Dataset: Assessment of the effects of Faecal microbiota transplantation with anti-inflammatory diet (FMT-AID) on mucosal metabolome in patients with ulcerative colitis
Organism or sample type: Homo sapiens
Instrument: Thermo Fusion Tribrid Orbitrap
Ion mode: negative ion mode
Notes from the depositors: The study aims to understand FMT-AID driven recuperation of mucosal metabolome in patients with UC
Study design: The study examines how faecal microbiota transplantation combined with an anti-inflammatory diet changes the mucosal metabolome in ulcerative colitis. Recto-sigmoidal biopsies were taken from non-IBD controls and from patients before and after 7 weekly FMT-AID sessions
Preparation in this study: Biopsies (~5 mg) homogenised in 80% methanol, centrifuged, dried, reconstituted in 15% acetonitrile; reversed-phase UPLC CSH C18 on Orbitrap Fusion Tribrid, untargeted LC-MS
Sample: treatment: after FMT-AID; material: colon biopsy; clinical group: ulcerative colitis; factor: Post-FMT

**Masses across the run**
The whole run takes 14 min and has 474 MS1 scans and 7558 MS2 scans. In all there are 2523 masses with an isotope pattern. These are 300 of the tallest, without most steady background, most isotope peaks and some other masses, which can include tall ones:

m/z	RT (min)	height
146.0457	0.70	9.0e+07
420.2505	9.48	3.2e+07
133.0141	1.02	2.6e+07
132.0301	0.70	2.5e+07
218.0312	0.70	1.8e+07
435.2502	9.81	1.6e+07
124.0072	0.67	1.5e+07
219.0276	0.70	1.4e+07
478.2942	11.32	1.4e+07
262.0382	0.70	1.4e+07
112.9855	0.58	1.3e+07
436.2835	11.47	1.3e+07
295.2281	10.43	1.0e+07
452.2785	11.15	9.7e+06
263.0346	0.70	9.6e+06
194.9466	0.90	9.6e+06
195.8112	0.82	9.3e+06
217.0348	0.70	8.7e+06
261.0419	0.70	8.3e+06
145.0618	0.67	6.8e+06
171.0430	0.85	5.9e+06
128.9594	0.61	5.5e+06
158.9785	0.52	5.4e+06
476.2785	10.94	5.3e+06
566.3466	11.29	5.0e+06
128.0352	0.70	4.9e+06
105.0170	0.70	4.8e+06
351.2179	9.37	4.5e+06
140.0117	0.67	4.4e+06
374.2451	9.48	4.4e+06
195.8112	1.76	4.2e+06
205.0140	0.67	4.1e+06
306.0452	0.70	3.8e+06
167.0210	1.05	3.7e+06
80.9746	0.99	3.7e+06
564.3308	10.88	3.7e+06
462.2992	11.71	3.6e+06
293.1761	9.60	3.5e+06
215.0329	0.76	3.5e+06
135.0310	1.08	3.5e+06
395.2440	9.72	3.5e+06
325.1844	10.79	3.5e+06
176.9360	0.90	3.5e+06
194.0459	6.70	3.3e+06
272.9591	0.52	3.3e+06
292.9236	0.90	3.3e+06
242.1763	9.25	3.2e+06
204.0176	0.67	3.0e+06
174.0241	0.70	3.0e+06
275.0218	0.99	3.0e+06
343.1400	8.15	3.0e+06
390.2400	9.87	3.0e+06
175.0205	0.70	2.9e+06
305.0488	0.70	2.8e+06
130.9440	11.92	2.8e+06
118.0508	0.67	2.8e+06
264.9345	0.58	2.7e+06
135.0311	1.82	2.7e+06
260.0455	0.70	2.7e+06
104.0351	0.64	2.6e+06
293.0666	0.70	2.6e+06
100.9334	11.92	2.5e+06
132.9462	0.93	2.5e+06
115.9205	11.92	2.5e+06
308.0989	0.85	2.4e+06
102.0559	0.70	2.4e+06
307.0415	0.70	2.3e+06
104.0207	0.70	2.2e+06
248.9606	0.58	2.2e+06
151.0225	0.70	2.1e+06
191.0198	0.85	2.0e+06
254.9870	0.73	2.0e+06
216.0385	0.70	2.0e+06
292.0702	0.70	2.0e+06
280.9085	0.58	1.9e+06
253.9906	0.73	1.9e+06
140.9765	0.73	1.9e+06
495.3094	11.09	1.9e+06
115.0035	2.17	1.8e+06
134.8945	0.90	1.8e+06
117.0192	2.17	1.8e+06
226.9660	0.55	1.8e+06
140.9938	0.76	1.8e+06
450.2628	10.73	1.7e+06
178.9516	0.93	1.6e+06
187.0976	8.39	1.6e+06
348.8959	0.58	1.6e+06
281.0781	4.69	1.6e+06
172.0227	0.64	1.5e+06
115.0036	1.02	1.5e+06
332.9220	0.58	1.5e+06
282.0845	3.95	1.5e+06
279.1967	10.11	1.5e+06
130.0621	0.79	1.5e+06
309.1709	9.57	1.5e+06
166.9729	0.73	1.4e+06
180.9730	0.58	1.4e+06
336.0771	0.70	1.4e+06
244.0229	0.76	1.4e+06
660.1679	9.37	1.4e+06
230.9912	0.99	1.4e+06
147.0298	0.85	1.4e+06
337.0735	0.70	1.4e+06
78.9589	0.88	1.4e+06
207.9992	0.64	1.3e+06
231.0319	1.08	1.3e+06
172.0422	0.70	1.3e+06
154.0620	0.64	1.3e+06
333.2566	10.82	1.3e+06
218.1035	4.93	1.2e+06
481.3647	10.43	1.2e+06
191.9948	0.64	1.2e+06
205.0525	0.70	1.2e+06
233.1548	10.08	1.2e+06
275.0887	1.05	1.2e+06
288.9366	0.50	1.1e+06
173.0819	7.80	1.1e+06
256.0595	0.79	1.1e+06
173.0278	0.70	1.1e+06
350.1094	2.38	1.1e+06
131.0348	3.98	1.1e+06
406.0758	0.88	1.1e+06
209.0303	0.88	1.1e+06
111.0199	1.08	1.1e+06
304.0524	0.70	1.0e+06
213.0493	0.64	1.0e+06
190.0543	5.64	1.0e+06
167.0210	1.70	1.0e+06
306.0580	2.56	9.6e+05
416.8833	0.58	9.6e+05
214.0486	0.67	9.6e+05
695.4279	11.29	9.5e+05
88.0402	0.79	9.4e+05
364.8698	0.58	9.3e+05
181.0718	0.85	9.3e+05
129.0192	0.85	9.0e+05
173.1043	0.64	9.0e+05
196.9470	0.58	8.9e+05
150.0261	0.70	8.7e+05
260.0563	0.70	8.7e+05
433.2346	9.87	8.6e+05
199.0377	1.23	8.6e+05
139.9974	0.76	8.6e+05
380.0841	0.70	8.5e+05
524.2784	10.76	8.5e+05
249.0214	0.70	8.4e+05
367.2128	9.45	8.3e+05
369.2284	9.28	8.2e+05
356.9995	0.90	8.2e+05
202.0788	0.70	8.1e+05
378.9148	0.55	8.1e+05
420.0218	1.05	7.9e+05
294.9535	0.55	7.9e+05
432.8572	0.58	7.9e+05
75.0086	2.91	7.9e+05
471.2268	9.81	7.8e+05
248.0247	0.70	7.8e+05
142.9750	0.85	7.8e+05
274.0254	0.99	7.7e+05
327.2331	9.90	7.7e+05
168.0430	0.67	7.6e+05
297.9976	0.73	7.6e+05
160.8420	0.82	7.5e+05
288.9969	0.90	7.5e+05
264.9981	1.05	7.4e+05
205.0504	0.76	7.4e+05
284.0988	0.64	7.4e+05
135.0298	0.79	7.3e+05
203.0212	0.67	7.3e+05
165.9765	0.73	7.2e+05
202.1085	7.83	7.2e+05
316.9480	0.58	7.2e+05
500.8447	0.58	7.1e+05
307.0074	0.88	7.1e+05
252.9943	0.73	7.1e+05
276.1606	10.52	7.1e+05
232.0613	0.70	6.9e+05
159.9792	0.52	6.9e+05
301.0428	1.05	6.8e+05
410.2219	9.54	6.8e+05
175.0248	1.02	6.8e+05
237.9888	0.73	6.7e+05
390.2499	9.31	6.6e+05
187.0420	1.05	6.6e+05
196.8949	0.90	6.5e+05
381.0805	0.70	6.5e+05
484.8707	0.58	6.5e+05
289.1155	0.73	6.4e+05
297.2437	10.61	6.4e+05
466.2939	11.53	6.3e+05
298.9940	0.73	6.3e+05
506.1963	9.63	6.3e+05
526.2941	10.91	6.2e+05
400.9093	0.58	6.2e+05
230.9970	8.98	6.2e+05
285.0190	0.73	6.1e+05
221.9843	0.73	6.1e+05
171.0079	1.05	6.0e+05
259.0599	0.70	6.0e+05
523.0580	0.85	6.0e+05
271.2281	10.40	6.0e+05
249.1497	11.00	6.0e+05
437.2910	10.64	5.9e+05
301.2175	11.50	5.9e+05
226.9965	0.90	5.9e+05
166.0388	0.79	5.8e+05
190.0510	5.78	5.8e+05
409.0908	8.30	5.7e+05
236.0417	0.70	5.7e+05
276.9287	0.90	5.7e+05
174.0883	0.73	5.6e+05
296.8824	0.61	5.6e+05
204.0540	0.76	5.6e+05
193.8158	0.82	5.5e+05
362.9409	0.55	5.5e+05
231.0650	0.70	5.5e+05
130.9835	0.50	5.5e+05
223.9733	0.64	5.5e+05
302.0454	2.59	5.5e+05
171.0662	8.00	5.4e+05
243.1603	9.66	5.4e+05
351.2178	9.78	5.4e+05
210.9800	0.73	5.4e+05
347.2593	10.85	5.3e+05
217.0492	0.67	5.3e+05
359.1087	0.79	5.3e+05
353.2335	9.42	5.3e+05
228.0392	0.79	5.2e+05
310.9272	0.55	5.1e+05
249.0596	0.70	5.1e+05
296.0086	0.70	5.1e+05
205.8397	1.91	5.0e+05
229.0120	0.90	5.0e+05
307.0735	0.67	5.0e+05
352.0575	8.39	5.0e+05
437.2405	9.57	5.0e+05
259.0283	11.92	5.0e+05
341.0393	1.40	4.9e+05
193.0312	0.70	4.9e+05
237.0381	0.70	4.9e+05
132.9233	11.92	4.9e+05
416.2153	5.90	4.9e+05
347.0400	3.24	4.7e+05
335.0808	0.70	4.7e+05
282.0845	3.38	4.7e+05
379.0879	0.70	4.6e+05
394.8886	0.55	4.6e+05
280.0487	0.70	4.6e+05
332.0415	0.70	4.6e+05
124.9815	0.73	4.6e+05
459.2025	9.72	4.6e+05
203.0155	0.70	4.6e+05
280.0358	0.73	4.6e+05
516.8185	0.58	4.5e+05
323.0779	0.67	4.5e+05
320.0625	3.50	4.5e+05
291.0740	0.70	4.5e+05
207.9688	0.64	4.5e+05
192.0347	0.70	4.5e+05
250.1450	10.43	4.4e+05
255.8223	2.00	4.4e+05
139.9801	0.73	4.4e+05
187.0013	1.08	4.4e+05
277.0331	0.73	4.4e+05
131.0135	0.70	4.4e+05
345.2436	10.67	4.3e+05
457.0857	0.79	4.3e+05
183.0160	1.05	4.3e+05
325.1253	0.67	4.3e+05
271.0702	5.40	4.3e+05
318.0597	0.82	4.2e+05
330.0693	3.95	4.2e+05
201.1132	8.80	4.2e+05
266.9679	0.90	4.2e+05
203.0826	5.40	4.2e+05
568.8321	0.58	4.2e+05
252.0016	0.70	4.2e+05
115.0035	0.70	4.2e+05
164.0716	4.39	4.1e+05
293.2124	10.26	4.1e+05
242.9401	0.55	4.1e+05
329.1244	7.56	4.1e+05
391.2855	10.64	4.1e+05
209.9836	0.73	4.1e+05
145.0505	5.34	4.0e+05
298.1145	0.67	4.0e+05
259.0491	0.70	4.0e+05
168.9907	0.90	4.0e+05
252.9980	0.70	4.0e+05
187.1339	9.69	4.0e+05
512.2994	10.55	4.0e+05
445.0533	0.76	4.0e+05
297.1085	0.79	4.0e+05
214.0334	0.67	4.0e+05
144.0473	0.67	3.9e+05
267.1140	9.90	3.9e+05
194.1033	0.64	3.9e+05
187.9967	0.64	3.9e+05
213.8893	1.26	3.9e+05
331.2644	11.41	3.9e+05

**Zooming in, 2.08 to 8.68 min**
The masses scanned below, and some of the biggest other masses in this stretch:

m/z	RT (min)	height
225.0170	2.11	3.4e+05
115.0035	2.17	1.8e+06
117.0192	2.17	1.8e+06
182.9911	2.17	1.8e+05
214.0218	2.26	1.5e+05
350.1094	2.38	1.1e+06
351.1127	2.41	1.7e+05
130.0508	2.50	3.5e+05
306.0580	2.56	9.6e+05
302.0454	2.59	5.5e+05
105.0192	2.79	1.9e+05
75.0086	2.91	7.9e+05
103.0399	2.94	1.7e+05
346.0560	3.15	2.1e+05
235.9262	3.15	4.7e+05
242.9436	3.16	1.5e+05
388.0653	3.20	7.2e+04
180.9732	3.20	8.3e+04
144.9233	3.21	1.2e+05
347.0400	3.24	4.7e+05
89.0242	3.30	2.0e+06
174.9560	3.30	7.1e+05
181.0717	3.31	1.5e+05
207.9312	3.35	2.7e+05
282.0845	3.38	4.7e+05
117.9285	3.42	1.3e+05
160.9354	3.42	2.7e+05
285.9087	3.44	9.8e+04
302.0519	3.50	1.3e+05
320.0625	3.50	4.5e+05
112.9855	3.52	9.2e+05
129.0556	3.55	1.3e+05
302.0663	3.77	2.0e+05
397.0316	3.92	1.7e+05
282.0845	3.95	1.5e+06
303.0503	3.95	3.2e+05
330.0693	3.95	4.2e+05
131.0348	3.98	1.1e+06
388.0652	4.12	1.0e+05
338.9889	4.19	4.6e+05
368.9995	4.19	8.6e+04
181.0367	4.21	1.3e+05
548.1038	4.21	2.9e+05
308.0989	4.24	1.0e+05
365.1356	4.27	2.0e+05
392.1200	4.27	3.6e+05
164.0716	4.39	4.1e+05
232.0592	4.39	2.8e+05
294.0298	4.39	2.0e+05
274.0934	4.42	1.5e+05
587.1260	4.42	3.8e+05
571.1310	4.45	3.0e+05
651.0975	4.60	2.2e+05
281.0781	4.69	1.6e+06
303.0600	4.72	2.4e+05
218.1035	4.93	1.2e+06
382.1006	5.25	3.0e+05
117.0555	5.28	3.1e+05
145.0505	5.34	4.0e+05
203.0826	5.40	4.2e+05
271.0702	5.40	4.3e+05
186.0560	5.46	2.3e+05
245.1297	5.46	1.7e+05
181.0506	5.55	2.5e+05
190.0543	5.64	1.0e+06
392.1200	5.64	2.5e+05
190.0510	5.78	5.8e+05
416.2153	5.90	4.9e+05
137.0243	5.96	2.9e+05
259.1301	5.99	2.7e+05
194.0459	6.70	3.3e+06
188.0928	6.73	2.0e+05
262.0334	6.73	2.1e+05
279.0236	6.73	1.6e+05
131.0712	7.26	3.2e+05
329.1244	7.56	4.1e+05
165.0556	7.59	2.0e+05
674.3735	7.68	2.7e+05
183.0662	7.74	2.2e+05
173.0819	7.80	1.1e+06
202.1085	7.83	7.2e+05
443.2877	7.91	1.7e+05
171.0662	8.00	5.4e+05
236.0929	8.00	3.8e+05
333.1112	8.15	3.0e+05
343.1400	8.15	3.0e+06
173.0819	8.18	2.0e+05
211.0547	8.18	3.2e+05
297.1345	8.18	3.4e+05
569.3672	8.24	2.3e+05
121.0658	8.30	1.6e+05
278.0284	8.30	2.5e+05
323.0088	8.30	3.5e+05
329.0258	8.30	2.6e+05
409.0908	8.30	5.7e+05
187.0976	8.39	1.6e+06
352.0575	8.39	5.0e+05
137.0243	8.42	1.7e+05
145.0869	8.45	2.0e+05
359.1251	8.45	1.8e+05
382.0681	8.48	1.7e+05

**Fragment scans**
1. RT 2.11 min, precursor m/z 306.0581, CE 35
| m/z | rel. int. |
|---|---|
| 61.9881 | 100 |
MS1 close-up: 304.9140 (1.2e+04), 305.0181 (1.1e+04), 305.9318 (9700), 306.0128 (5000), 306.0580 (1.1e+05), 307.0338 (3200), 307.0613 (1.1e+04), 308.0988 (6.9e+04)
Candidate ion formulas, none certain: C9H12N3O9- 0.88.

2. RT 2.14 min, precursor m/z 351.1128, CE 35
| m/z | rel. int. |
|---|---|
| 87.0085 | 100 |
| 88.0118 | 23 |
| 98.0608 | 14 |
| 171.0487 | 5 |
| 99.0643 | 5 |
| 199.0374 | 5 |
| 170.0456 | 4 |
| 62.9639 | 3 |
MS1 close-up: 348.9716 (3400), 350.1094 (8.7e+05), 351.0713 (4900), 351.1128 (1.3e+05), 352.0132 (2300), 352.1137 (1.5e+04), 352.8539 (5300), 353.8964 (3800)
C13H20NO10-; most likely C13H21NO10 as [M-H]-. No structure assigned. Likely class: Organooxygen compounds. What was isolated is the M+1 isotope of that ion.

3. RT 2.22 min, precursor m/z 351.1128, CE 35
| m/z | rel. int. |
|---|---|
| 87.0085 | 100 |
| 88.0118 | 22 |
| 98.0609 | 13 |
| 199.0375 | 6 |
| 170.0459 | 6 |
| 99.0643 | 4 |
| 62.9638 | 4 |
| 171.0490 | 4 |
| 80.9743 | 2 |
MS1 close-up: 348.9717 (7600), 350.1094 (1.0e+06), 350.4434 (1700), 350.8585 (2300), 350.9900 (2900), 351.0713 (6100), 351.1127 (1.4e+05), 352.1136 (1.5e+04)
C13H20NO10-; most likely C13H21NO10 as [M-H]-. No structure assigned. Likely class: Organooxygen compounds. What was isolated is the M+1 isotope of that ion.

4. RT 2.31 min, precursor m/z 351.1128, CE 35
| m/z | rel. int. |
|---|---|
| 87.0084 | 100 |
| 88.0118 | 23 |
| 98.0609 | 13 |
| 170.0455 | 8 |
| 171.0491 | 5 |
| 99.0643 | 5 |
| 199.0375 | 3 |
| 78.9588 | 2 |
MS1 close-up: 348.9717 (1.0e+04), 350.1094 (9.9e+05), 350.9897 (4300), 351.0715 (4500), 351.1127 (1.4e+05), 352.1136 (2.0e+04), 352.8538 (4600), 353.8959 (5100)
C13H20NO10-; most likely C13H21NO10 as [M-H]-. No structure assigned. Likely class: Organooxygen compounds. What was isolated is the M+1 isotope of that ion.

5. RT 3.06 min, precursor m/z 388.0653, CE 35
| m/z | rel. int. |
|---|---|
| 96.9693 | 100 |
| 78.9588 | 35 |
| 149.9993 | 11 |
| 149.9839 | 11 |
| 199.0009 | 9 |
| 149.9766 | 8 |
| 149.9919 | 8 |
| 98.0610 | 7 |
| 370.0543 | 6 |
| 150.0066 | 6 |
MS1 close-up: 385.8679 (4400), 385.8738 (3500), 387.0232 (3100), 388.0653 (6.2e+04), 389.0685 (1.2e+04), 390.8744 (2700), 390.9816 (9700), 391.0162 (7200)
Tentatively 5-N-Acetyl-9-O-phospho-neuraminic acid, CC(=O)NC1C(O)CC(O)(C(=O)O)OC1C(O)C(O)COP(=O)(O)O (C11H20NO12P, [M-H]-). Likely class: Organooxygen compounds.
Candidates for C11H20NO12P [M-H]-, with the chance of each:
  0.65 5-N-Acetyl-9-O-phospho-neuraminic acid, CC(=O)NC1C(O)CC(O)(C(=O)O)OC1C(O)C(O)COP(=O)(O)O
  0.14 CC(=O)NC(C(O)CC(=O)C(=O)O)C(O)C(O)C(O)COP(=O)(O)O
  0.21 not listed
Peak formulas, by exact mass:
  370.0543: C11H17NO11P- (H2O lost)
  199.0009: C4H8O7P- (C7H11NO5 lost)
  98.0610: C5H8NO-
  96.9693: H2O4P-
  78.9588: O3P-

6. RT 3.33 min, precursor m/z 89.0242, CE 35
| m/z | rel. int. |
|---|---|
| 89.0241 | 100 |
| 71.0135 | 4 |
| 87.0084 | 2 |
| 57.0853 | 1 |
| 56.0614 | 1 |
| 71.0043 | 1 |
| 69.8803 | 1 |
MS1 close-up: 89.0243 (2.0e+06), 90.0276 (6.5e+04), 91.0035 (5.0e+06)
Best ion formula, uncertain: C3H5O3-. A better scan would help confirm this.

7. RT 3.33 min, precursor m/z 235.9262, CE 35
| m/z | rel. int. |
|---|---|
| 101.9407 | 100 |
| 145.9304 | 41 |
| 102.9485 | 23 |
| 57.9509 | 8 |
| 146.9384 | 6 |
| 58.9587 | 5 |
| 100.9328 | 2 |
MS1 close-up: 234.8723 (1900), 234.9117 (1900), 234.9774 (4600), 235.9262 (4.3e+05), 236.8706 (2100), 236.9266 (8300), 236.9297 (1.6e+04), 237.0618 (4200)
Likely inorganic or metal-containing ion.

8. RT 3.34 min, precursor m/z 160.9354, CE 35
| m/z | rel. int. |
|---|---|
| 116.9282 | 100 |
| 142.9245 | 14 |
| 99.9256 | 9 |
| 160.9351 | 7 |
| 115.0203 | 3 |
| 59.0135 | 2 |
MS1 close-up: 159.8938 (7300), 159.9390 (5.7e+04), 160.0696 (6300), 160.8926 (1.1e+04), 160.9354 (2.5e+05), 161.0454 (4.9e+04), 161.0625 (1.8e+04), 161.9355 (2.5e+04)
Likely inorganic or metal-containing ion.

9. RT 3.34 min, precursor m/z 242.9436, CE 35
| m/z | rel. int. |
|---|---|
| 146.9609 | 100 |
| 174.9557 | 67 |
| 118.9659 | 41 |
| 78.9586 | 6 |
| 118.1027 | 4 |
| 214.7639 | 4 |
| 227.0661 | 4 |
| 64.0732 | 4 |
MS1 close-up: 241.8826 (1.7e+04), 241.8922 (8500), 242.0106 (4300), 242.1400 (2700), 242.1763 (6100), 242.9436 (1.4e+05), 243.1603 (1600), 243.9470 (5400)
Likely inorganic or metal-containing ion.

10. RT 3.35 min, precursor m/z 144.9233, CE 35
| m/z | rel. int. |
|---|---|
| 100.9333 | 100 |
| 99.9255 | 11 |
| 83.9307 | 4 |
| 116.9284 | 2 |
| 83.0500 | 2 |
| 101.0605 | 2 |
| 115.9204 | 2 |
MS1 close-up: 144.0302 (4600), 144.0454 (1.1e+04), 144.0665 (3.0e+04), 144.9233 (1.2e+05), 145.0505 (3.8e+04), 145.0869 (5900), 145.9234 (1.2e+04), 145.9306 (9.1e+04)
Likely inorganic or metal-containing ion.

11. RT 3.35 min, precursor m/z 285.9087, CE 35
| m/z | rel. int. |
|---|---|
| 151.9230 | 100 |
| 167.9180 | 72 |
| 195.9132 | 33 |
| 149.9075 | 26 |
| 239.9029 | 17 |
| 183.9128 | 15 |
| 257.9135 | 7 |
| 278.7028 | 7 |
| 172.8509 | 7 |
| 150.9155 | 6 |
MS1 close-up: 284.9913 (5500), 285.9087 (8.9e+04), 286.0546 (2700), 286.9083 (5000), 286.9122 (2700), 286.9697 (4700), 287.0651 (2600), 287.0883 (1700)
Likely inorganic or metal-containing ion.

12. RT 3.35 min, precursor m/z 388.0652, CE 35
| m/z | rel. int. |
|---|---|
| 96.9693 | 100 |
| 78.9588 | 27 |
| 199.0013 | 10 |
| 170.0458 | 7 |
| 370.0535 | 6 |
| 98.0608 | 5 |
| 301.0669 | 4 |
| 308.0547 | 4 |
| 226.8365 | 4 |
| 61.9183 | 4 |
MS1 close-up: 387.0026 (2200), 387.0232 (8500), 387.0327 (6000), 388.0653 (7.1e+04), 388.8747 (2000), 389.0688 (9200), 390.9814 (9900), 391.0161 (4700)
Tentatively 5-N-Acetyl-9-O-phospho-neuraminic acid, CC(=O)NC1C(O)CC(O)(C(=O)O)OC1C(O)C(O)COP(=O)(O)O (C11H20NO12P, [M-H]-). Likely class: Organooxygen compounds.
Candidates for C11H20NO12P [M-H]-, with the chance of each:
  0.68 5-N-Acetyl-9-O-phospho-neuraminic acid, CC(=O)NC1C(O)CC(O)(C(=O)O)OC1C(O)C(O)COP(=O)(O)O
  0.14 CC(=O)NC(C(O)CC(=O)C(=O)O)C(O)C(O)C(O)COP(=O)(O)O
  0.18 not listed
Peak formulas, by exact mass:
  370.0535: C11H17NO11P- (H2O lost)
  199.0013: C4H8O7P- (C7H11NO5 lost)
  170.0458: C7H8NO4-
  98.0608: C5H8NO-
  96.9693: H2O4P-
  78.9588: O3P-

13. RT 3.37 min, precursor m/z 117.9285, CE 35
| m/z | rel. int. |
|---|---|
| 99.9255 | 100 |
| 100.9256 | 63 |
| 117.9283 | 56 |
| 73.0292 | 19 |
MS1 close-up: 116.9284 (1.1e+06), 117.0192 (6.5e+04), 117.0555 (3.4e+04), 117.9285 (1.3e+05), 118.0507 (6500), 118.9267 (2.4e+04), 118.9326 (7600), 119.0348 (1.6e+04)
Likely inorganic or metal-containing ion.

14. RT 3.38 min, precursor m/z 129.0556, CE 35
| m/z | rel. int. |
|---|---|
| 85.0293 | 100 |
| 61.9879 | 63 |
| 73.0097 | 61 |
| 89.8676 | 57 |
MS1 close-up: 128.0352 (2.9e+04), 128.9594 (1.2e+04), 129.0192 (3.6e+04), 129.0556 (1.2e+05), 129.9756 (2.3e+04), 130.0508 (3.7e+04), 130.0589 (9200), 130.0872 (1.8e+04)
Best ion formula, uncertain: C6H9O3-.

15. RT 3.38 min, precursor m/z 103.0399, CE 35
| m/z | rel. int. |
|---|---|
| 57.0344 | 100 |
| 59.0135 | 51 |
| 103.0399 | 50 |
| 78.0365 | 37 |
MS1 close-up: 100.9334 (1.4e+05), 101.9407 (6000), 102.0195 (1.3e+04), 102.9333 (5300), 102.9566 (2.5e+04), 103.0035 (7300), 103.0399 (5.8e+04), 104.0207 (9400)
Best ion formula, uncertain: C4H7O3-.
Peak formulas, by exact mass:
  103.0399: precursor
  59.0135: C2H3O2- (C2H4O lost)
  57.0344: C3H5O- (CH2O2 lost)

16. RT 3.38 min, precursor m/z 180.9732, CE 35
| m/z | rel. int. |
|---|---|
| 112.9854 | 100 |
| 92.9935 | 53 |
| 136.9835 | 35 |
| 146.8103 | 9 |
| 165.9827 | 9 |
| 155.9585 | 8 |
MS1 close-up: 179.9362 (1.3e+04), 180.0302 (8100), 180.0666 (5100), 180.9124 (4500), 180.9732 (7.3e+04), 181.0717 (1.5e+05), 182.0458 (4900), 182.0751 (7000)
Likely inorganic or metal-containing ion. The spectrum may be mixed.

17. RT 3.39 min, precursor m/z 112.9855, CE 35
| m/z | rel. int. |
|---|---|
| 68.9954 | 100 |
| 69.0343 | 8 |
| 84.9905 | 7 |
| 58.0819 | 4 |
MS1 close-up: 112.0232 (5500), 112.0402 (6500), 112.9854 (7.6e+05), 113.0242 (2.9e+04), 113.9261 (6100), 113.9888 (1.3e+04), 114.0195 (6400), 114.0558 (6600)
Likely Trifluoroacetic acid, O=C(O)C(F)(F)F (C2HF3O2, [M-H]-). Likely class: Carboxylic acids and derivatives.
Candidates for C2HF3O2 [M-H]-, with the chance of each:
  0.81 Trifluoroacetic acid, O=C(O)C(F)(F)F
  0.19 not listed
Peak formulas, by exact mass:
  84.9905: CF3O- (CO lost)
  68.9954: CF3- (CO2 lost)

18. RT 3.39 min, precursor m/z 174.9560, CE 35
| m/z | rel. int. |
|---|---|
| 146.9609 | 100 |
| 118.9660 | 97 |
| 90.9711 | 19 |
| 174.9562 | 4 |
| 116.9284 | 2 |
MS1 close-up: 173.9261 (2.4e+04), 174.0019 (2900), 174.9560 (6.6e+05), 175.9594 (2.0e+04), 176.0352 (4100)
Reads as calcium adduct ion (CaC3H3O6-).

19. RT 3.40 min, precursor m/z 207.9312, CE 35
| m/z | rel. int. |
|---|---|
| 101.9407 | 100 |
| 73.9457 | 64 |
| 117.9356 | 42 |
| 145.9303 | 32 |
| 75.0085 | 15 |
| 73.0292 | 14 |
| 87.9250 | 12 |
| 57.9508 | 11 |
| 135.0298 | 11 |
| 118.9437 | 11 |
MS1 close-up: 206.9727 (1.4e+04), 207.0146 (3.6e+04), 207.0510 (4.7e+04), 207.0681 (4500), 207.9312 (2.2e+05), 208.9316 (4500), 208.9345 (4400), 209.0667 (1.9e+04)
Likely inorganic or metal-containing ion.

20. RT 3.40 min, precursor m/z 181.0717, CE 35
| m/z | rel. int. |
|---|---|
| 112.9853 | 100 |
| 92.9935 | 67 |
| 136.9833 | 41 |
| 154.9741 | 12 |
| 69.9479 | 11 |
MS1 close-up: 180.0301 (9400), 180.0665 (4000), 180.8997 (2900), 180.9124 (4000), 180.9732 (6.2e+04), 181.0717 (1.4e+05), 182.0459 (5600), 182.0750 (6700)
Best ion formula, uncertain: C6H13O6-. Some main peaks are unassigned, so the spectrum may be mixed.

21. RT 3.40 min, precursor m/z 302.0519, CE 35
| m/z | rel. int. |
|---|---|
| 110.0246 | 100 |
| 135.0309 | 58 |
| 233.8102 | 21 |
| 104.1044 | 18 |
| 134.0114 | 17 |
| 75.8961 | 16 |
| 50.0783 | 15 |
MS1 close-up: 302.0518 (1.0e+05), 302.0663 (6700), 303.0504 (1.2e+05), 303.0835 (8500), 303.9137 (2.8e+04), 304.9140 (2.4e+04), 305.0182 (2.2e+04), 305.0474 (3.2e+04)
The ion is C11H12NO9-. This ion alone may not settle the call.

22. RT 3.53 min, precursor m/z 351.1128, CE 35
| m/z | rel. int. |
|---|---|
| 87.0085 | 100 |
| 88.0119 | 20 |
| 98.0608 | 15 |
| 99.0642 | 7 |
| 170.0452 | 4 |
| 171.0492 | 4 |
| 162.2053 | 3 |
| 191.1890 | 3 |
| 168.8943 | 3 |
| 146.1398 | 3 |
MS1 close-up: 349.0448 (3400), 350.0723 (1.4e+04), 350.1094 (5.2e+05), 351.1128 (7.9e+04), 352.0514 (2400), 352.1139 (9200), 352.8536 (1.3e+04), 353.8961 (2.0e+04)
C13H20NO10-; most likely C13H21NO10 as [M-H]-. No structure assigned. Likely class: Organooxygen compounds. What was isolated is the M+1 isotope of that ion.

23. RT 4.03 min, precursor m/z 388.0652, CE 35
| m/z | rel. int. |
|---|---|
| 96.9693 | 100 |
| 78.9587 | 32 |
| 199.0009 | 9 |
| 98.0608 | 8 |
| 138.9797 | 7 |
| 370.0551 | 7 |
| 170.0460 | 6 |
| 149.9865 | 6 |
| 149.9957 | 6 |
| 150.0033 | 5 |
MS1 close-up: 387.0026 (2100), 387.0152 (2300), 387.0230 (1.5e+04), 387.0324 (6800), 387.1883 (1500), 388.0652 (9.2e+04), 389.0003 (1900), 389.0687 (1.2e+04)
Tentatively 5-N-Acetyl-9-O-phospho-neuraminic acid, CC(=O)NC1C(O)CC(O)(C(=O)O)OC1C(O)C(O)COP(=O)(O)O (C11H20NO12P, [M-H]-). Likely class: Organooxygen compounds.
Candidates for C11H20NO12P [M-H]-, with the chance of each:
  0.68 5-N-Acetyl-9-O-phospho-neuraminic acid, CC(=O)NC1C(O)CC(O)(C(=O)O)OC1C(O)C(O)COP(=O)(O)O
  0.14 CC(=O)NC(C(O)CC(=O)C(=O)O)C(O)C(O)C(O)COP(=O)(O)O
  0.18 not listed
Peak formulas, by exact mass:
  199.0009: C4H8O7P- (C7H11NO5 lost)
  170.0460: C7H8NO4-
  150.0033: C3H4NO6-
  149.9957: C3H5NO4P-
  138.9797: C2H4O5P-
  98.0608: C5H8NO-
  96.9693: H2O4P-
  78.9587: O3P-

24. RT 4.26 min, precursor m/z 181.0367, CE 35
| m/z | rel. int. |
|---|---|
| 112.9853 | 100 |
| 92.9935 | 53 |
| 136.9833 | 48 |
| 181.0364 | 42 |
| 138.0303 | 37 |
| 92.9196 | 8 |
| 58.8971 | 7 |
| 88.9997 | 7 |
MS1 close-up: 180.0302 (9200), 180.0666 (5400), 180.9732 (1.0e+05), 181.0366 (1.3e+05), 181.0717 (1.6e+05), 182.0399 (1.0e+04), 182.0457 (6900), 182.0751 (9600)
The ion is C6H5N4O3-. A better scan would help confirm this. Some main peaks are unassigned, so the spectrum may be mixed. The spectrum may be mixed.

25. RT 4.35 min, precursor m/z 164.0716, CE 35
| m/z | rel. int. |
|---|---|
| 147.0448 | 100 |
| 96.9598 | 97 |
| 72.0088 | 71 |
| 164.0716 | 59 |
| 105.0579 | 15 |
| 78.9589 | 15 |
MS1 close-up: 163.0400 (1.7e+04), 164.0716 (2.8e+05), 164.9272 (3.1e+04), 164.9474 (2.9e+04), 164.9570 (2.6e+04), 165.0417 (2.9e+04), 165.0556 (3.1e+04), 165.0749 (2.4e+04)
Likely Phenylalanine, NC(Cc1ccccc1)C(=O)O (C9H11NO2, [M-H]-). Likely class: Carboxylic acids and derivatives.
Candidates for C9H11NO2 [M-H]-, with the chance of each:
  0.84 Phenylalanine, NC(Cc1ccccc1)C(=O)O
  0.16 not listed
Peak formulas, by exact mass:
  164.0716: precursor
  147.0448: C9H7O2- (NH3 lost)
  105.0579: C7H7N-•
  72.0088: C2H2NO2- (C7H8 lost)

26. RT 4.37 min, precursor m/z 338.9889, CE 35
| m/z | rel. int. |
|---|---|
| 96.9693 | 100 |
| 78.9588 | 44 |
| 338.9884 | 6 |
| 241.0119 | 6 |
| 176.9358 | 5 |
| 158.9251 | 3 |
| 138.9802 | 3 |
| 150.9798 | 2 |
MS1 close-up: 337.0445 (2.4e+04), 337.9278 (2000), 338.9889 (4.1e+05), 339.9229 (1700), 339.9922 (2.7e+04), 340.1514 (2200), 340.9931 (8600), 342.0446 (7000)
C6H13O12P2-; most likely C6H14O12P2 as [M-H]-. No structure assigned. Likely class: Organooxygen compounds.
Peak formulas, by exact mass:
  338.9884: precursor
  241.0119: C6H10O8P- (H3PO4 lost)
  96.9693: H2O4P-
  78.9588: O3P-

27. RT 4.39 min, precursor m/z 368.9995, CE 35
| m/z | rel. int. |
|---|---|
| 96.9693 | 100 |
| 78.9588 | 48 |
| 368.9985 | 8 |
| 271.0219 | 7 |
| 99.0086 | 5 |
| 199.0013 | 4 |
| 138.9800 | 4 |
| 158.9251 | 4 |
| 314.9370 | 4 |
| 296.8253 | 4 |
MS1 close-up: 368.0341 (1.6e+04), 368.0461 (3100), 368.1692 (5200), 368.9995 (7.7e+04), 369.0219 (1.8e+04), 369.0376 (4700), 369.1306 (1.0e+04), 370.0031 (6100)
C7H15O13P2-; most likely C7H16O13P2 as [M-H]-. No structure assigned. Likely class: Organooxygen compounds.
Candidates for C7H16O13P2 [M-H]-, with the chance of each:
  0.15 sedoheptulose 1,7-bisphosphate, O=C(COP(=O)(O)O)C(O)C(O)C(O)C(O)COP(=O)(O)O
  0.09 O=P(O)(O)OCC1OC(O)(COP(=O)(O)O)C(O)C(O)C1O (in silico)
  0.06 O=C(CO)C(O)C(O)C(O)C(O)COP(=O)(O)OP(=O)(O)O
  0.04 glycero-manno-heptose 1,7-bisphosphate, O=P(O)(O)OCC(O)C1OC(OP(=O)(O)O)C(O)C(O)C1O
  0.66 not listed
Peak formulas, by exact mass:
  368.9985: precursor
  271.0219: C7H12O9P- (H3PO4 lost)
  199.0013: C4H8O7P- (C3H7O6P lost)
  99.0086: C4H3O3-
  96.9693: H2O4P-
  78.9588: O3P-

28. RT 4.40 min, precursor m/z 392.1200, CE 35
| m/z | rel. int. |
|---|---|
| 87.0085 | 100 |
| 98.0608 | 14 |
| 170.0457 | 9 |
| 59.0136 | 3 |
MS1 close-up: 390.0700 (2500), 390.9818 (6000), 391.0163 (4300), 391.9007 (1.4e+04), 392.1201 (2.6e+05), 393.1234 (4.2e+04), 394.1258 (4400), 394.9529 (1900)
C15H22NO11-; most likely C15H23NO11 as [M-H]-. No structure assigned. Likely class: Organooxygen compounds.
Candidates for C15H23NO11 [M-H]-, with the chance of each:
  0.18 CC(=O)NC1C(O)CC(O)(C(=O)O)OC1C(O)C(COC(C)=O)OC(C)=O
  0.12 CC(=O)NC1C(O)CC(O)(C(=O)O)OC1C(OC(C)=O)C(O)COC(C)=O
  0.03 CC(=O)NC(C(O)CC(=O)C(=O)O)C(O)C(OC(C)=O)C(O)COC(C)=O
  0.67 not listed
Peak formulas, by exact mass:
  170.0457: C7H8NO4-
  98.0608: C5H8NO-
  87.0085: C3H3O3-

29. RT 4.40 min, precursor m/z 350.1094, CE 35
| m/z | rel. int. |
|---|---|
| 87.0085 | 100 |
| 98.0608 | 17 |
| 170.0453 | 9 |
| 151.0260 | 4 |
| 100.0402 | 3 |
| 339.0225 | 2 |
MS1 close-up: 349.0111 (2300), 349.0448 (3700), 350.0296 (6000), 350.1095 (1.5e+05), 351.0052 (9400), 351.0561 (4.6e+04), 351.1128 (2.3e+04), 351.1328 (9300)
C13H20NO10-; most likely C13H21NO10 as [M-H]-. No structure assigned. Likely class: Organooxygen compounds.
Candidates for C13H21NO10 [M-H]-, with the chance of each:
  0.47 N-Acetyl-9-O-acetylneuraminic acid, CC(=O)NC1C(O)CC(O)(C(=O)O)OC1C(O)C(O)COC(C)=O
  0.10 7-O-Acetyl-N-acetylneuraminic acid, CC(=O)NC1C(O)CC(O)(C(=O)O)OC1C(OC(C)=O)C(O)CO
  0.05 CC(=O)NC(C(O)CC(=O)C(=O)O)C(O)C(O)C(O)COC(C)=O
  0.04 CC(=O)NC1C(O)CC(O)(C(=O)O)OC1C(O)C(CO)OC(C)=O
  0.03 CC(=O)NC1C(OC(C)=O)CC(O)(C(=O)O)OC1C(O)C(O)CO
  0.31 not listed
Peak formulas, by exact mass:
  170.0453: C7H8NO4- (C6H12O6 lost)
  98.0608: C5H8NO-
  87.0085: C3H3O3-

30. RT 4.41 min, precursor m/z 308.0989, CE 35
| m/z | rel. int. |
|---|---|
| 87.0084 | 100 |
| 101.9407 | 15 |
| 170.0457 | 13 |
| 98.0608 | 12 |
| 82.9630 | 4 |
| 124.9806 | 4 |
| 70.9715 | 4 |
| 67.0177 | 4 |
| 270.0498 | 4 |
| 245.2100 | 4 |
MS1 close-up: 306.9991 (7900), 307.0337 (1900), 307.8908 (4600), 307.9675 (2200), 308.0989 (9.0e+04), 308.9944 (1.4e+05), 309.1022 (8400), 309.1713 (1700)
C11H18NO9-; most likely C11H19NO9 as [M-H]-. No structure assigned. Likely class: Organooxygen compounds.
Peak formulas, by exact mass:
  170.0457: C7H8NO4- (C4H10O5 lost)
  98.0608: C5H8NO-
  87.0084: C3H3O3-

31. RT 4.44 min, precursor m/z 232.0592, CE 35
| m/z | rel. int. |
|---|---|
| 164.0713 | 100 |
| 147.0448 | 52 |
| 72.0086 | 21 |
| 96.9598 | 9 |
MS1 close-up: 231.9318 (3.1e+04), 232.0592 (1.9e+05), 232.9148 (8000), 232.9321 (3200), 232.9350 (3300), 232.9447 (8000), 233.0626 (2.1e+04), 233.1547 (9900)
Appears at about the same time as scan 25, and the two masses fit one molecule, C9H11NO2, as [M-H]- there and [M-H+HCOONa]- here. Best structure, with high confidence: Phenylalanine, NC(Cc1ccccc1)C(=O)O (C9H11NO2, [M-H+HCOONa]-). Likely class: Carboxylic acids and derivatives. This ion alone may not settle the call.
Peak formulas, by exact mass:
  164.0713: C9H10NO2- (CHNaO2 lost)
  147.0448: C9H7O2- (piece *C(Cc1ccccc1)C(=O)O)
  72.0086: C2H2NO2- (C8H9NaO2 lost)

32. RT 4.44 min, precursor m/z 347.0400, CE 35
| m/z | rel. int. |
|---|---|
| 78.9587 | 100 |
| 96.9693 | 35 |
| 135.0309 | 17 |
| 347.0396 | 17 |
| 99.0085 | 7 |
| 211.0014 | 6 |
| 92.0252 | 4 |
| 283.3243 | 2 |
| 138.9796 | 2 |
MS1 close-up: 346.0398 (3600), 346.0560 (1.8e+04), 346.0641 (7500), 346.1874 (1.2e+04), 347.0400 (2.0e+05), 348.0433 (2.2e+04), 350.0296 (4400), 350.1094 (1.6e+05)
Neutral formula C10H13N4O8P ([M-H]-); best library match Inosine-5'-monophosphate, SMILES O=c1[nH]cnc2c1ncn2C1OC(COP(=O)(O)O)C(O)C1O. Isomers are not excluded. Belongs to Nucleosides, nucleotides, and analogues > Purine nucleotides.
Peak formulas, by exact mass:
  347.0396: precursor
  135.0309: C5H3N4O- (piece *n1cnc2c(=O)[nH]cnc21)
  96.9693: H2O4P- dihydrogen phosphate
  92.0252: C4H2N3-
  78.9587: O3P- metaphosphate

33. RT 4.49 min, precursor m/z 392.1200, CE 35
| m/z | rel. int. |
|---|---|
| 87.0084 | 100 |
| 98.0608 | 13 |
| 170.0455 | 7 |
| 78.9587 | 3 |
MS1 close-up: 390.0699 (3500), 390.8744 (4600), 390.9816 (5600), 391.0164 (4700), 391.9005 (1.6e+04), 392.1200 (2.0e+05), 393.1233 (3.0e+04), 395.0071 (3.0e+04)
C15H22NO11-; most likely C15H23NO11 as [M-H]-. No structure assigned. Likely class: Organooxygen compounds.
Candidates for C15H23NO11 [M-H]-, with the chance of each:
  0.18 CC(=O)NC1C(O)CC(O)(C(=O)O)OC1C(O)C(COC(C)=O)OC(C)=O
  0.12 CC(=O)NC1C(O)CC(O)(C(=O)O)OC1C(OC(C)=O)C(O)COC(C)=O
  0.03 CC(=O)NC(C(O)CC(=O)C(=O)O)C(O)C(OC(C)=O)C(O)COC(C)=O
  0.67 not listed
Peak formulas, by exact mass:
  170.0455: C7H8NO4-
  98.0608: C5H8NO-
  87.0084: C3H3O3-

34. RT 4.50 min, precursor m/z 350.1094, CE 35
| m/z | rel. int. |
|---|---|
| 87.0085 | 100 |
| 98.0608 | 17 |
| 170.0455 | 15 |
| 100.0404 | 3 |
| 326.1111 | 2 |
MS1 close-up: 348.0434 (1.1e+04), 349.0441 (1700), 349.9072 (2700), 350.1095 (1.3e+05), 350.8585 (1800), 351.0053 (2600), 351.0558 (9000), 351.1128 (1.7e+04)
C13H20NO10-; most likely C13H21NO10 as [M-H]-. No structure assigned. Likely class: Organooxygen compounds.
Candidates for C13H21NO10 [M-H]-, with the chance of each:
  0.47 N-Acetyl-9-O-acetylneuraminic acid, CC(=O)NC1C(O)CC(O)(C(=O)O)OC1C(O)C(O)COC(C)=O
  0.10 7-O-Acetyl-N-acetylneuraminic acid, CC(=O)NC1C(O)CC(O)(C(=O)O)OC1C(OC(C)=O)C(O)CO
  0.05 CC(=O)NC(C(O)CC(=O)C(=O)O)C(O)C(O)C(O)COC(C)=O
  0.04 CC(=O)NC1C(O)CC(O)(C(=O)O)OC1C(O)C(CO)OC(C)=O
  0.03 CC(=O)NC1C(OC(C)=O)CC(O)(C(=O)O)OC1C(O)C(O)CO
  0.31 not listed
Peak formulas, by exact mass:
  170.0455: C7H8NO4- (C6H12O6 lost)
  98.0608: C5H8NO-
  87.0085: C3H3O3-

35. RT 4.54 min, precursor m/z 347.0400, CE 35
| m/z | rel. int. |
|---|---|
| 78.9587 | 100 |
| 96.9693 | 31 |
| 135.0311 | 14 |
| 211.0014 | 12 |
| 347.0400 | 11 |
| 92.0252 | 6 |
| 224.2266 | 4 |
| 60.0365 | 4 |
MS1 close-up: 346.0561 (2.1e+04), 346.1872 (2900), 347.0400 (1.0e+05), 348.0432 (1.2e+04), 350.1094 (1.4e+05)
[M-H]-, C10H13N4O8P, O=c1[nH]cnc2c1ncn2C1OC(COP(=O)(O)O)C(O)C1O, Inosine-5'-monophosphate [level 2] Isomers are not excluded. Compound class: Nucleosides, nucleotides, and analogues / Purine nucleotides.
Peak formulas, by exact mass:
  347.0400: precursor
  135.0311: C5H3N4O- (piece *n1cnc2c(=O)[nH]cnc21)
  96.9693: H2O4P- dihydrogen phosphate
  92.0252: C4H2N3-
  78.9587: O3P- metaphosphate

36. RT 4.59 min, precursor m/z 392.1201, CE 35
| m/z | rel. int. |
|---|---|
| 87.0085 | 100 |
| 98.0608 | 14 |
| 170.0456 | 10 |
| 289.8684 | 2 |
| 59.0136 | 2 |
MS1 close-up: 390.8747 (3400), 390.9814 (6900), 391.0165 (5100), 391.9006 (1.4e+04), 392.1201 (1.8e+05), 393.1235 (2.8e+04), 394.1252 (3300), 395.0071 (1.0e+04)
C15H22NO11-; most likely C15H23NO11 as [M-H]-. No structure assigned. Likely class: Organooxygen compounds.
Candidates for C15H23NO11 [M-H]-, with the chance of each:
  0.18 CC(=O)NC1C(O)CC(O)(C(=O)O)OC1C(O)C(COC(C)=O)OC(C)=O
  0.12 CC(=O)NC1C(O)CC(O)(C(=O)O)OC1C(OC(C)=O)C(O)COC(C)=O
  0.03 CC(=O)NC(C(O)CC(=O)C(=O)O)C(O)C(OC(C)=O)C(O)COC(C)=O
  0.67 not listed
Peak formulas, by exact mass:
  170.0456: C7H8NO4-
  98.0608: C5H8NO-
  87.0085: C3H3O3-

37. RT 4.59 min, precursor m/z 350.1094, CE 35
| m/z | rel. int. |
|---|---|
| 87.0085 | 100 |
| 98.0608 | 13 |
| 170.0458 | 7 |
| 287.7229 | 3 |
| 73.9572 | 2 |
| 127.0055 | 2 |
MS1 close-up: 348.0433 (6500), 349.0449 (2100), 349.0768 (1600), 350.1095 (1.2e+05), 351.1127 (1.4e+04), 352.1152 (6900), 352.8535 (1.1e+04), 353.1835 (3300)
C13H20NO10-; most likely C13H21NO10 as [M-H]-. No structure assigned. Likely class: Organooxygen compounds.
Candidates for C13H21NO10 [M-H]-, with the chance of each:
  0.47 N-Acetyl-9-O-acetylneuraminic acid, CC(=O)NC1C(O)CC(O)(C(=O)O)OC1C(O)C(O)COC(C)=O
  0.10 7-O-Acetyl-N-acetylneuraminic acid, CC(=O)NC1C(O)CC(O)(C(=O)O)OC1C(OC(C)=O)C(O)CO
  0.05 CC(=O)NC(C(O)CC(=O)C(=O)O)C(O)C(O)C(O)COC(C)=O
  0.04 CC(=O)NC1C(O)CC(O)(C(=O)O)OC1C(O)C(CO)OC(C)=O
  0.03 CC(=O)NC1C(OC(C)=O)CC(O)(C(=O)O)OC1C(O)C(O)CO
  0.31 not listed
Peak formulas, by exact mass:
  170.0458: C7H8NO4- (C6H12O6 lost)
  98.0608: C5H8NO-
  87.0085: C3H3O3-

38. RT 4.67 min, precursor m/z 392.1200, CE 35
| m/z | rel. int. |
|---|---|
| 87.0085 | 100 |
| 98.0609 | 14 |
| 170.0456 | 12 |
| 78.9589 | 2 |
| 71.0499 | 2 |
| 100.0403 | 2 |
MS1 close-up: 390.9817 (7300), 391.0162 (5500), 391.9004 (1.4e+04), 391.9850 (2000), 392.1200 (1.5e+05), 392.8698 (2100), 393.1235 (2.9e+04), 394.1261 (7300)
C15H22NO11-; most likely C15H23NO11 as [M-H]-. No structure assigned. Likely class: Organooxygen compounds.
Candidates for C15H23NO11 [M-H]-, with the chance of each:
  0.18 CC(=O)NC1C(O)CC(O)(C(=O)O)OC1C(O)C(COC(C)=O)OC(C)=O
  0.12 CC(=O)NC1C(O)CC(O)(C(=O)O)OC1C(OC(C)=O)C(O)COC(C)=O
  0.03 CC(=O)NC(C(O)CC(=O)C(=O)O)C(O)C(OC(C)=O)C(O)COC(C)=O
  0.67 not listed
Peak formulas, by exact mass:
  170.0456: C7H8NO4-
  98.0609: C5H8NO-
  87.0085: C3H3O3-

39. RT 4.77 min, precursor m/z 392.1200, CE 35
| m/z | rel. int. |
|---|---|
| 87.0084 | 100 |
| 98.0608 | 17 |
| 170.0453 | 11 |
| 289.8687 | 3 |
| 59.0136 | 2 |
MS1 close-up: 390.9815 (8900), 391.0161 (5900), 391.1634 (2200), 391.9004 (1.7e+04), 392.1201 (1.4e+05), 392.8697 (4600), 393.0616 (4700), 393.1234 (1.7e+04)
C15H22NO11-; most likely C15H23NO11 as [M-H]-. No structure assigned. Likely class: Organooxygen compounds.
Candidates for C15H23NO11 [M-H]-, with the chance of each:
  0.18 CC(=O)NC1C(O)CC(O)(C(=O)O)OC1C(O)C(COC(C)=O)OC(C)=O
  0.12 CC(=O)NC1C(O)CC(O)(C(=O)O)OC1C(OC(C)=O)C(O)COC(C)=O
  0.03 CC(=O)NC(C(O)CC(=O)C(=O)O)C(O)C(OC(C)=O)C(O)COC(C)=O
  0.67 not listed
Peak formulas, by exact mass:
  170.0453: C7H8NO4-
  98.0608: C5H8NO-
  87.0084: C3H3O3-

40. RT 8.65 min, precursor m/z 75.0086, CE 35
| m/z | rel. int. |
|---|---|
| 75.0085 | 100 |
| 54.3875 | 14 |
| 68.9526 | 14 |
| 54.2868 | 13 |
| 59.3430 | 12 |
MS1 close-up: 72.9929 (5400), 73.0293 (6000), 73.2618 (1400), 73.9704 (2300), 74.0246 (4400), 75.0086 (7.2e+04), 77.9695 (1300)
The ion is C2H3O3-. Possibly formed in the source.

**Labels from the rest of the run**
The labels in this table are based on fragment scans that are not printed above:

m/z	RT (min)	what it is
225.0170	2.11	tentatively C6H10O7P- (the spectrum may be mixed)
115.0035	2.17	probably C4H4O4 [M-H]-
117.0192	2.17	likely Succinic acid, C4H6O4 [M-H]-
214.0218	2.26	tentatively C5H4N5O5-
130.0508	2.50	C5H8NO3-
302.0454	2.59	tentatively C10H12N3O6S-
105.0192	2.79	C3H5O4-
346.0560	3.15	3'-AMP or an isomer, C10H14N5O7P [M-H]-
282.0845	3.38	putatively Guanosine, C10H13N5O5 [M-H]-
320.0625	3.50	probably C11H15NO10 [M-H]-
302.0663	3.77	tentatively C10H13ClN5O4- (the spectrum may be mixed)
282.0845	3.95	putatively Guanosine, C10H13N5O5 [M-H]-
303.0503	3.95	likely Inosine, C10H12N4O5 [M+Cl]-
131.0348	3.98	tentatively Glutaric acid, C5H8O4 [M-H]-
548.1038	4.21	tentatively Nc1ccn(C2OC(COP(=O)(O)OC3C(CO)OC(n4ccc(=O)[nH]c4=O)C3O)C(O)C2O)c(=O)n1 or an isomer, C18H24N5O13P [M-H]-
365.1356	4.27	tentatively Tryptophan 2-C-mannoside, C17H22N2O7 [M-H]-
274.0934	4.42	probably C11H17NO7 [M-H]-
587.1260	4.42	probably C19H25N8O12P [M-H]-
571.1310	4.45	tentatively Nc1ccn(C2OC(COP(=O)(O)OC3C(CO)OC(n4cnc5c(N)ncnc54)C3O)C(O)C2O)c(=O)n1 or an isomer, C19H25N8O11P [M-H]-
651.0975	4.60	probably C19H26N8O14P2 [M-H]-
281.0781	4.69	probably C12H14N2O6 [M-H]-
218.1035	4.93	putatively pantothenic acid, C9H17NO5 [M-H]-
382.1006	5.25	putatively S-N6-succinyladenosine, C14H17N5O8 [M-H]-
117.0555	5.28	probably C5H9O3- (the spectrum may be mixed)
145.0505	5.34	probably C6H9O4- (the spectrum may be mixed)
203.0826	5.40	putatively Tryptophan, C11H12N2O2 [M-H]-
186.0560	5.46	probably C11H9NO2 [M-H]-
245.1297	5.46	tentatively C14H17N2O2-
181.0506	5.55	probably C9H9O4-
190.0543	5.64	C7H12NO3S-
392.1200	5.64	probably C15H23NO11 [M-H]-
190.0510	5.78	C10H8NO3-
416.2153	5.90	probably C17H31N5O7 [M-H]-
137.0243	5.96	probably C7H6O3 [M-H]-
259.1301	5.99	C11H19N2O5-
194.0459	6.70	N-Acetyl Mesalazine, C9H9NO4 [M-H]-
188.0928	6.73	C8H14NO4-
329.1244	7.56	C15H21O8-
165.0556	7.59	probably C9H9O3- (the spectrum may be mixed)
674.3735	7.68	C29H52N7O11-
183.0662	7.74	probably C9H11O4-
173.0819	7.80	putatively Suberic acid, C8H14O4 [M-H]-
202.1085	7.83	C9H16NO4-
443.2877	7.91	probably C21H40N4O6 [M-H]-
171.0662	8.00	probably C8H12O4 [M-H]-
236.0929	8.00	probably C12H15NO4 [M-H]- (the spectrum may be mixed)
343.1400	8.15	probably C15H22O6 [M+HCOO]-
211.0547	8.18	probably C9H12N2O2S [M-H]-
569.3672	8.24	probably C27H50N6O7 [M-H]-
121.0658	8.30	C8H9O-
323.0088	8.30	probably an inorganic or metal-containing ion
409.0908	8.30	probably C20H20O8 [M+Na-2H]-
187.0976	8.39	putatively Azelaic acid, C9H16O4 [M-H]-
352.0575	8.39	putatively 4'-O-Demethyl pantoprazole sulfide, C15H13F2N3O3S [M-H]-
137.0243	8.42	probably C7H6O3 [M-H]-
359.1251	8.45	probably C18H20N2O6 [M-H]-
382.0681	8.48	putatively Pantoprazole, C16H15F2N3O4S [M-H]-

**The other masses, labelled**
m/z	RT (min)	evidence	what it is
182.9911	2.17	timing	probably [M-H+HCOONa]- of the molecule that gives 115.0035 (C4H4O4)
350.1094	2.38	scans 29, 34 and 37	probably C13H21NO10 [M-H]-
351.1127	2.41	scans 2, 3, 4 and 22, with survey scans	probably an isotope peak of 350.1094
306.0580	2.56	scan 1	not assigned
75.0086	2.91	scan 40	probably C2H3O3-
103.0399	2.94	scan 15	tentatively C4H7O3-
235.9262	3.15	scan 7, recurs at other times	probably an inorganic or metal-containing ion (perhaps background, or a peak's tail)
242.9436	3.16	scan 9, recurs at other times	probably an inorganic or metal-containing ion (perhaps background, or a peak's tail)
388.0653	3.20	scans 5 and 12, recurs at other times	tentatively 5-N-Acetyl-9-O-phospho-neuraminic acid, C11H20NO12P [M-H]- (perhaps background, or a peak's tail)
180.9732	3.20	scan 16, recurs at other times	probably an inorganic or metal-containing ion (perhaps background, or a peak's tail)
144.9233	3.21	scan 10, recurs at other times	probably an inorganic or metal-containing ion (perhaps background, or a peak's tail)
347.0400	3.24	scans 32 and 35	putatively Inosine-5'-monophosphate, C10H13N4O8P [M-H]-
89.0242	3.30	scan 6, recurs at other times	tentatively C3H5O3- (perhaps background, or a peak's tail)
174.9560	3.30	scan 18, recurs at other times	probably a calcium adduct ion (perhaps background, or a peak's tail)
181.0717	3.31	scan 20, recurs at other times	tentatively C6H13O6- (the spectrum may be mixed) (perhaps background, or a peak's tail)
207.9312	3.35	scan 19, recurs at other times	probably an inorganic or metal-containing ion (perhaps background, or a peak's tail)
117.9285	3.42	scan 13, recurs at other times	probably an inorganic or metal-containing ion (perhaps background, or a peak's tail)
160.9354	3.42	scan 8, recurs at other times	probably an inorganic or metal-containing ion (perhaps background, or a peak's tail)
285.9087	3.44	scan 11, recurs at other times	probably an inorganic or metal-containing ion (perhaps background, or a peak's tail)
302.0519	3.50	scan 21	probably C11H12NO9-
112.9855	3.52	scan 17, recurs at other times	likely Trifluoroacetic acid, C2HF3O2 [M-H]-, usually a lab contaminant (perhaps background, or a peak's tail)
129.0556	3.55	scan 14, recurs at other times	tentatively C6H9O3- (perhaps background, or a peak's tail)
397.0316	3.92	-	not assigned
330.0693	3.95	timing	probably [M+NO3]- of the molecule that gives 303.0503 (likely Inosine)
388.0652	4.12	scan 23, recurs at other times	tentatively 5-N-Acetyl-9-O-phospho-neuraminic acid, C11H20NO12P [M-H]- (perhaps background, or a peak's tail)
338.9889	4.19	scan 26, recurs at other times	probably C6H14O12P2 [M-H]- (perhaps background, or a peak's tail)
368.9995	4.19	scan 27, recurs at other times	probably C7H16O13P2 [M-H]- (perhaps background, or a peak's tail)
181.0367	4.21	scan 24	probably C6H5N4O3- (the spectrum may be mixed)
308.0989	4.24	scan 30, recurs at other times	probably C11H19NO9 [M-H]- (perhaps background, or a peak's tail)
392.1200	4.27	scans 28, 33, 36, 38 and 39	probably C15H23NO11 [M-H]-
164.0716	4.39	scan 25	likely Phenylalanine, C9H11NO2 [M-H]-
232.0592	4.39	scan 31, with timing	probably [M-H+HCOONa]- of the molecule that gives 164.0716 (likely Phenylalanine)
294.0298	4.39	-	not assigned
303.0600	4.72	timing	probably [M+Na-2H]- of the molecule that gives 281.0781 (C12H14N2O6)
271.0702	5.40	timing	probably [M-H+HCOONa]- of the molecule that gives 203.0826 (putatively Tryptophan)
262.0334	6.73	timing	probably [M-H+HCOONa]- of the molecule that gives 194.0459 (N-Acetyl Mesalazine)
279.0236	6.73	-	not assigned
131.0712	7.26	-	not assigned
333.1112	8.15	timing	probably [M+Cl]- of the molecule that gives 343.1400 (C15H22O6)
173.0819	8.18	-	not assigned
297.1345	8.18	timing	probably [M-H]- of the molecule that gives 343.1400 (C15H22O6)
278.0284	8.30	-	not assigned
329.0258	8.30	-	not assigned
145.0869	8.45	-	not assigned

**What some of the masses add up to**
- At 2.17 min, 2 masses probably come from one molecule, C4H4O4: 115.0035 [M-H]- and 182.9911 [M-H+HCOONa]-.
- At 3.95 min, 2 masses probably come from one molecule, likely Inosine (C10H12N4O5): 303.0503 [M+Cl]- and 330.0693 [M+NO3]-.
- At 4.39 min, 2 masses probably come from one molecule, likely Phenylalanine (C9H11NO2): 164.0716 [M-H]- and 232.0592 [M-H+HCOONa]-.
- At 4.69 min, 2 masses probably come from one molecule, C12H14N2O6: 281.0781 [M-H]- and 303.0600 [M+Na-2H]-.
- At 5.40 min, 2 masses probably come from one molecule, putatively Tryptophan (C11H12N2O2): 203.0826 [M-H]- and 271.0702 [M-H+HCOONa]-.
- At 6.70 min, 2 masses probably come from one molecule, N-Acetyl Mesalazine (C9H9NO4): 194.0459 [M-H]- and 262.0334 [M-H+HCOONa]-.
- At 8.15 min, 3 masses probably come from one molecule, C15H22O6: 343.1400 [M+HCOO]-, 297.1345 [M-H]- and 333.1112 [M+Cl]-.